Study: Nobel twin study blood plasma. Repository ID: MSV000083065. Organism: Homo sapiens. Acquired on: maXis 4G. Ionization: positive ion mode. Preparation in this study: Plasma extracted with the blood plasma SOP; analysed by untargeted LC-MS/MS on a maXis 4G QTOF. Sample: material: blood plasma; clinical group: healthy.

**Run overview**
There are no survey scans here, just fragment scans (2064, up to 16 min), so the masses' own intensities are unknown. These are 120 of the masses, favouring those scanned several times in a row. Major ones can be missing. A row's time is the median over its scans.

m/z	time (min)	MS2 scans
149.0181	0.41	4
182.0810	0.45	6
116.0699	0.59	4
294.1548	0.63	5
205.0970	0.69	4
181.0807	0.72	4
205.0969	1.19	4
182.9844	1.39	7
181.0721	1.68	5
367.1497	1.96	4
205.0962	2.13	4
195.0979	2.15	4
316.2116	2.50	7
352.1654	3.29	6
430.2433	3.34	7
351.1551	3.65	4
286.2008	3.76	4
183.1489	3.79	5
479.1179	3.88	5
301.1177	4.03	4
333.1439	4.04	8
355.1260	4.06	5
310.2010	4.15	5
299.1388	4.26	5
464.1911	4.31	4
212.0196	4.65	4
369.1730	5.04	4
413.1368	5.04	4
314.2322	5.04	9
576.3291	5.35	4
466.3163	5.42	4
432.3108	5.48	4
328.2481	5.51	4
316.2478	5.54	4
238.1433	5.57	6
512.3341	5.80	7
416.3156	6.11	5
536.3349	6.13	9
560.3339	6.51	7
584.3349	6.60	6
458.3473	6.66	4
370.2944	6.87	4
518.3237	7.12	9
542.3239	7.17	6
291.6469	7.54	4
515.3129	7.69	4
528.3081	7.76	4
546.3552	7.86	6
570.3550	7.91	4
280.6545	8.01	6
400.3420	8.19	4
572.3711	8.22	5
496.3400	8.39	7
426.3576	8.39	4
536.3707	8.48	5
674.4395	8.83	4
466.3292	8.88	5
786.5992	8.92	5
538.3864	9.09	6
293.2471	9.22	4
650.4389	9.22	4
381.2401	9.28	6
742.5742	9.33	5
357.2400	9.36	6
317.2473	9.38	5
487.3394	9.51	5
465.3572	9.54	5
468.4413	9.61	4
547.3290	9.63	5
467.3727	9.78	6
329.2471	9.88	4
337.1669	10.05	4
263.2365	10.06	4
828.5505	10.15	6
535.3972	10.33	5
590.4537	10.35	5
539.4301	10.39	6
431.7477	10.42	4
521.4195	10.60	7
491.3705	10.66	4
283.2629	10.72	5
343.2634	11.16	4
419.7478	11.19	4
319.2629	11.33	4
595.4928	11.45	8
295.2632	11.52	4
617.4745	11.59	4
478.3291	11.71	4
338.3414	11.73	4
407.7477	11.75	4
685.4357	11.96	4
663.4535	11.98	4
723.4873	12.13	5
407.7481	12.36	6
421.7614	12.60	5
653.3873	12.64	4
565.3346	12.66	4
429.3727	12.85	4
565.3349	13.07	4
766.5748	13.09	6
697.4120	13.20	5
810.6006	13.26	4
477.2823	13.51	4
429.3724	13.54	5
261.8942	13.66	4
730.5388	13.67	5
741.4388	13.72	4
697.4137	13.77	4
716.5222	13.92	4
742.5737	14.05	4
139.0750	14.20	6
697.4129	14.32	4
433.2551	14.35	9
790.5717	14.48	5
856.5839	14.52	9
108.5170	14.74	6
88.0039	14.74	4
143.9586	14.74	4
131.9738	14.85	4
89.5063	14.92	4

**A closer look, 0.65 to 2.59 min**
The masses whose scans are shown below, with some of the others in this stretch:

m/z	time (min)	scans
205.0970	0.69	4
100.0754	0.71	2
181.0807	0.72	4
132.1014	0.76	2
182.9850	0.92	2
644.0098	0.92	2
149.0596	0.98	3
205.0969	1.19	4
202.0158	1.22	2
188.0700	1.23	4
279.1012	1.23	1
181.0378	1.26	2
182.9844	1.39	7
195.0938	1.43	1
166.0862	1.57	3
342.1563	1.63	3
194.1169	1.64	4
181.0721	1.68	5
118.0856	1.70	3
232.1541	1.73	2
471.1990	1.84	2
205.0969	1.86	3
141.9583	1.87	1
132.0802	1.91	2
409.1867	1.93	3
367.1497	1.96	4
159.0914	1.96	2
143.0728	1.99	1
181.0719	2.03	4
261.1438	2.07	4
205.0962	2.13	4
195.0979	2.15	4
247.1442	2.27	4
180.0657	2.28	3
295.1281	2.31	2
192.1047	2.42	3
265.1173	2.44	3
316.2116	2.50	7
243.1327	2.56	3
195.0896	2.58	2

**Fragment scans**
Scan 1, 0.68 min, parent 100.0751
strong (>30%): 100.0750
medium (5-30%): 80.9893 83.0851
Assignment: Best ion formula, uncertain: C5H10NO+. A better scan would help confirm this.

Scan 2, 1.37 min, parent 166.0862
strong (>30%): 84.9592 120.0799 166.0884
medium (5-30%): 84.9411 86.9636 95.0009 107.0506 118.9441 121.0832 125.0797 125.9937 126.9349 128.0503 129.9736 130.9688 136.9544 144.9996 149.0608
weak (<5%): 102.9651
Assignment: C9H12NO2+; most likely C9H11NO2 as [M+H]+. No structure assigned. (p = 0.89).
Fragment ions: 120.0799: C8H10N+
Ranked candidates: Cinnamic acid, O=C(O)C=Cc1ccccc1 as [M+NH4]+, p=17%; Phenylalanine, NC(Cc1ccccc1)C(=O)O as [M+H]+, p=6%; something else, p=77%

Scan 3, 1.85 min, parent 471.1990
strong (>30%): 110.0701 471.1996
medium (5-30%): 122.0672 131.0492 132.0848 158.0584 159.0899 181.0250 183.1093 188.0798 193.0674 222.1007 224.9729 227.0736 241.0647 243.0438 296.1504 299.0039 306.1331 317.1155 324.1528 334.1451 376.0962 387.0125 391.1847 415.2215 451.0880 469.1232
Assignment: Best ion formula, uncertain: C22H27N6O6+. A better scan would help confirm this. (p = 0.79).
Fragment ions: 110.0701: C5H8N3+; 131.0492: C9H7O+; 158.0584: C8H6N4+•; 188.0798: C8H8N6+•; 296.1504: C16H18N5O+; 324.1528: C13H20N6O4+•; 471.1996: precursor
Ranked candidates for C22H26N6O6 [M+H]+: NC(Cc1cnc[nH]1)C(=O)NC(Cc1c[nH]c2ccccc12)C(=O)NC(CCC(=O)O)C(=O)O, p=11%; NC(Cc1cnc[nH]1)C(=O)NC(CCC(=O)O)C(=O)NC(Cc1c[nH]c2ccccc12)C(=O)O, p=3%; something else, p=86%

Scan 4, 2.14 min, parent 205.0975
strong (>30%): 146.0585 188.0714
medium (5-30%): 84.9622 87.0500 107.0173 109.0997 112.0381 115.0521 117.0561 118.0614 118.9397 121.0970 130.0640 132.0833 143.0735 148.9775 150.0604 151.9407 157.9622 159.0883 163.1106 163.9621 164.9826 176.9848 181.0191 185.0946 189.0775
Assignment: C11H13N2O2+; most likely C11H12N2O2 as [M+H]+. No structure assigned. Much of the strong signal is not assigned to this ion.

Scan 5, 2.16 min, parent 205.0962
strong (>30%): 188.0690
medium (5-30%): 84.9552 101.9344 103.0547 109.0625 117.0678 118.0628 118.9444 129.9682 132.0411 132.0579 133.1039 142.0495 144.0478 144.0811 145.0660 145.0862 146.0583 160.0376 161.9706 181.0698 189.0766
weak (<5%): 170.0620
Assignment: Ion formula C11H13N2O2+; adduct and structure open. A better scan would help confirm this. Much of the strong signal is not assigned to this ion.

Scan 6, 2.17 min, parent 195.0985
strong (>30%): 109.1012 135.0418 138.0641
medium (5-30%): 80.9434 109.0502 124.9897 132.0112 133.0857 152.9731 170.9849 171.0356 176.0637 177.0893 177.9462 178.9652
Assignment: Low-mass fragments fit 133.0857 C6H13O3+, 109.1012 C8H13+. Formula candidates: C9H16NaO3+ 0.09.

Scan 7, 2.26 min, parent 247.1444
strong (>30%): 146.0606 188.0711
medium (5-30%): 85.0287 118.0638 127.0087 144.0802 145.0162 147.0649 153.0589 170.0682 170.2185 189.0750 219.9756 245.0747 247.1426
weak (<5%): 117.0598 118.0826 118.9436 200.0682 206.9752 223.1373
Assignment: Ion formula C14H19N2O2+; adduct and structure open.

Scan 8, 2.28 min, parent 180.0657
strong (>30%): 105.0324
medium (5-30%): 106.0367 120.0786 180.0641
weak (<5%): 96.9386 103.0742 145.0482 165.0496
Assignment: Ion formula C9H10NO3+; adduct and structure open. (p = 0.98). Class: Benzene and substituted derivatives. A better scan would help confirm this.
Fragment ions: 105.0324: C7H5O+; 180.0641: precursor

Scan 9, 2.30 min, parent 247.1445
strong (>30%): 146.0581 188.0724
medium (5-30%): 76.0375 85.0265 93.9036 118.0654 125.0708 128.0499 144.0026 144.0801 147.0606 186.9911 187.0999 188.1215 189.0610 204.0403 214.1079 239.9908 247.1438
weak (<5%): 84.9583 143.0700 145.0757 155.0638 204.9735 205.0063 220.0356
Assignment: Ion formula C14H19N2O2+; adduct and structure open.

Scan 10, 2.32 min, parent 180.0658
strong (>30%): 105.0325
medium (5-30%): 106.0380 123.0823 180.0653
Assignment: Ion formula C9H10NO3+; adduct and structure open. (p = 0.97). Class: Benzene and substituted derivatives. A better scan would help confirm this.
Fragment ions: 105.0325: C7H5O+; 180.0653: precursor

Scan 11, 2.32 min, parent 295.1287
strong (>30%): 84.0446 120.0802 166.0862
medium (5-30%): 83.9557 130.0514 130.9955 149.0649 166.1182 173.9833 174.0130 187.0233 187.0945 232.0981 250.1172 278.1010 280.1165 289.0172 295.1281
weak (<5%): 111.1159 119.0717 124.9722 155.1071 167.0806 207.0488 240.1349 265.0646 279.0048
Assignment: [M+H]+ of C14H18N2O5; best candidate, uncertain: Glutamylphenylalanine, NC(CCC(=O)NC(Cc1ccccc1)C(=O)O)C(=O)O. (p = 0.56).
Fragment ions: 84.0446: C4H6NO+; 111.1159: C8H15+; 120.0802: C8H10N+; 155.1071: C9H15O2+; 166.0862: C9H12NO2+; 167.0806: C8H11N2O2+; 278.1010: C14H16NO5+; 295.1281: precursor
Ranked candidates for C14H18N2O5 [M+H]+: Glutamylphenylalanine, NC(CCC(=O)NC(Cc1ccccc1)C(=O)O)C(=O)O, p=56%; something else, p=44%

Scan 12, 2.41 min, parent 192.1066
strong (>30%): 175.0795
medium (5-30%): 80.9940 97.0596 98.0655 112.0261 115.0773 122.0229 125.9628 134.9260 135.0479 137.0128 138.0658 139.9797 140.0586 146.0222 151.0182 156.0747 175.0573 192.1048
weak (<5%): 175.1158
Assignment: Precursor loses NH3 to 175.0795.

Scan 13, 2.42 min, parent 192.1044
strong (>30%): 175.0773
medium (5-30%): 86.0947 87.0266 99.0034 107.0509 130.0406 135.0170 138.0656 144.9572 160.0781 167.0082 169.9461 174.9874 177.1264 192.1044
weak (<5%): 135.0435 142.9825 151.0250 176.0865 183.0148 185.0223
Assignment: Best ion formula, uncertain: C8H18NO2S+. A better scan would help confirm this. (p = 0.74).
Fragment ions: 87.0266: C4H7S+; 160.0781: C7H14NOS+; 175.0773: C8H15O2S+; 192.1044: precursor

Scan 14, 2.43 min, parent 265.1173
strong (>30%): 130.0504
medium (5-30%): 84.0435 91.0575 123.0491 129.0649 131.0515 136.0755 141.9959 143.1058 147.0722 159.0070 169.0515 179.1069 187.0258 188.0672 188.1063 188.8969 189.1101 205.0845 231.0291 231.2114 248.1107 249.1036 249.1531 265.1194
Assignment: Tentatively Phenylacetylglutamine, NC(=O)CCC(NC(=O)Cc1ccccc1)C(=O)O or a related isomer (C13H16N2O4, [M+H]+). (p = 0.57). Class: Carboxylic acids and derivatives.
Fragment ions: 84.0435: C4H6NO+; 129.0649: C5H9N2O2+; 130.0504: C5H8NO3+; 136.0755: C8H10NO+; 179.1069: C11H15O2+; 188.1063: C12H14NO+; 205.0845: C12H13O3+; 265.1194: precursor
Ranked candidates for C13H16N2O4 [M+H]+: Phenylacetylglutamine, NC(=O)CCC(NC(=O)Cc1ccccc1)C(=O)O, p=33%; something else, p=67%

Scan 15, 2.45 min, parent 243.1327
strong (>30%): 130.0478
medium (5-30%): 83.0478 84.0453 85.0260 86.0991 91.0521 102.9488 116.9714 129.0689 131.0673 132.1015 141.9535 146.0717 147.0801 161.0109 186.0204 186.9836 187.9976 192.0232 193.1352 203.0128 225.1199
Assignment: Ion formula C11H19N2O4+; adduct and structure open. A better scan would help confirm this. Much of the strong signal is not assigned to this ion.

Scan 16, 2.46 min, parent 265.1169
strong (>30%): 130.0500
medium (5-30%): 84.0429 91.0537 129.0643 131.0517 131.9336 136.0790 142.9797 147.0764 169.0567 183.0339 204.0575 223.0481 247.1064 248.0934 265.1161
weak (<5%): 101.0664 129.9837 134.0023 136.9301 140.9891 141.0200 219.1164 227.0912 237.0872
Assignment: [M+H]+ of C13H16N2O4; best candidate, uncertain: Phenylacetylglutamine, NC(=O)CCC(NC(=O)Cc1ccccc1)C(=O)O. (p = 0.52). Class: Carboxylic acids and derivatives. A better scan would help confirm this.
Fragment ions: 91.0537: C7H7+; 130.0500: C5H8NO3+; 147.0764: C5H11N2O3+; 237.0872: C11H13N2O4+; 247.1064: C13H15N2O3+; 265.1161: precursor
Ranked candidates for C13H16N2O4 [M+H]+: Phenylacetylglutamine, NC(=O)CCC(NC(=O)Cc1ccccc1)C(=O)O, p=52%; 2-[3-[(2-phenylacetyl)amino]propanoylamino]acetic acid, O=C(O)CNC(=O)CCNC(=O)Cc1ccccc1 (in silico), p=4%; something else, p=44%

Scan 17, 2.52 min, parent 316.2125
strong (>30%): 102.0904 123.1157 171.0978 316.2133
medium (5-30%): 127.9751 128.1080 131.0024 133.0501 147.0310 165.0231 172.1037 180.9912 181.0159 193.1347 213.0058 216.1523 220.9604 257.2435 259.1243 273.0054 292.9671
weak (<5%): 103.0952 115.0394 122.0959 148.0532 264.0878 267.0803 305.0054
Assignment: Low-mass fragments fit 123.1157 C9H15+, 122.0959 C8H12N+, 115.0394 C5H7O3+.

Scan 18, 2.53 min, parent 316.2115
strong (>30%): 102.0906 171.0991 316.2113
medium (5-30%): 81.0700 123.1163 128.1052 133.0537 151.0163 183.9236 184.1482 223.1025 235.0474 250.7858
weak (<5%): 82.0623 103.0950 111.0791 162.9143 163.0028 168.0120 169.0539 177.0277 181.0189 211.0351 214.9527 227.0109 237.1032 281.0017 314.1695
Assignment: C16H30NO5+; most likely C16H29NO5 as [M+H]+. No structure assigned. A better scan would help confirm this. (p = 0.74).
Fragment ions: 81.0700: C6H9+; 102.0906: C5H12NO+; 111.0791: C7H11O+; 123.1163: C9H15+; 316.2113: precursor
Ranked candidates for C16H29NO5 [M+H]+: COC(=O)CCC(=O)OCCN1C(C)(C)CC(O)CC1(C)C, p=16%; something else, p=84%

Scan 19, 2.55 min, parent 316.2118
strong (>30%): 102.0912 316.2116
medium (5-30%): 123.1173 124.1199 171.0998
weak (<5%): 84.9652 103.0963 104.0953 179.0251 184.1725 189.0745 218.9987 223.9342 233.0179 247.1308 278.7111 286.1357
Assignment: C16H30NO5+; most likely C16H29NO5 as [M+H]+. No structure assigned. A better scan would help confirm this. (p = 0.74).
Fragment ions: 102.0912: C5H12NO+; 123.1173: C9H15+; 189.0745: C8H13O5+; 316.2116: precursor
Ranked candidates for C16H29NO5 [M+H]+: COC(=O)CCC(=O)OCCN1C(C)(C)CC(O)CC1(C)C, p=16%; something else, p=84%

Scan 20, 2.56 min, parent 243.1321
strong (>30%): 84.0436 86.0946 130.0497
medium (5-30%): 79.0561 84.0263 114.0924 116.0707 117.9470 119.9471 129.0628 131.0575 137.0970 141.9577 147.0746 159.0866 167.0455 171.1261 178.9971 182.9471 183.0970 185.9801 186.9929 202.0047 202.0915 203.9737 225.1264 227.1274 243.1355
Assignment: Low-mass fragments fit 130.0497 C5H8NO3+, 116.0707 C5H10NO2+, 84.0436 C4H6NO+.

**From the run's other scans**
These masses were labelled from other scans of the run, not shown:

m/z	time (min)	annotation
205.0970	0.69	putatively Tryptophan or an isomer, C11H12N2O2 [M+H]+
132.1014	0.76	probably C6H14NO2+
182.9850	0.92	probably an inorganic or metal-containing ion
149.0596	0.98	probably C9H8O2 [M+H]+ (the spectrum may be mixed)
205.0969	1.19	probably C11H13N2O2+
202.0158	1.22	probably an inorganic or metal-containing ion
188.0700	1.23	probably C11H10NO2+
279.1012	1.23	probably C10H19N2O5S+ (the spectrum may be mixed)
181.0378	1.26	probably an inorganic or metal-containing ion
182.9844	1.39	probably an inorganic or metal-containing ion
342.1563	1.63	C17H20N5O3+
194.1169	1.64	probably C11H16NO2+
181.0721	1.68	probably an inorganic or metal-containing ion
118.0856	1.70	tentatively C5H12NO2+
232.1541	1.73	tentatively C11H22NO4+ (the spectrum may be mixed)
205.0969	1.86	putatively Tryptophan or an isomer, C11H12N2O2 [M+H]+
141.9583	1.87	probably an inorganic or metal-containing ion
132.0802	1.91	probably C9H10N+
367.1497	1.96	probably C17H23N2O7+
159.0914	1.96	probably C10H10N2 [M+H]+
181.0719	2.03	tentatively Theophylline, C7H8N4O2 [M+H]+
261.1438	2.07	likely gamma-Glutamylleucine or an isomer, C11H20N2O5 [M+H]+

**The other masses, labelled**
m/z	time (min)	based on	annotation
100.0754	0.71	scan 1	tentatively C5H10NO+
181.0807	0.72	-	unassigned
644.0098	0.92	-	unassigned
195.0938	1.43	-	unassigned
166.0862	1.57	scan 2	probably C9H11NO2 [M+H]+
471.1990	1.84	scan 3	tentatively C22H27N6O6+
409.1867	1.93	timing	probably [2M+H]+ of the molecule that gives 205.0969 (putatively Tryptophan or an isomer)
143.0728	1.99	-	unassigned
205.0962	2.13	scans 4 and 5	probably C11H12N2O2 [M+H]+ (the spectrum may be mixed)
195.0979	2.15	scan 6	unassigned
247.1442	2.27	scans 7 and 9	probably C14H19N2O2+
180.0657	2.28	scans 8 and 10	probably C9H10NO3+
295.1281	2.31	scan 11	tentatively Glutamylphenylalanine, C14H18N2O5 [M+H]+
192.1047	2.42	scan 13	tentatively C8H18NO2S+
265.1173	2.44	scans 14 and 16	tentatively Phenylacetylglutamine or an isomer, C13H16N2O4 [M+H]+
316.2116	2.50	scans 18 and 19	probably C16H29NO5 [M+H]+
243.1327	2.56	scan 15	probably C11H19N2O4+ (the spectrum may be mixed)
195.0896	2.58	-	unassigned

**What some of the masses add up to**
- At 1.86 min, 2 masses probably come from one molecule, putatively Tryptophan or an isomer (C11H12N2O2): 205.0969 [M+H]+ and 409.1867 [2M+H]+.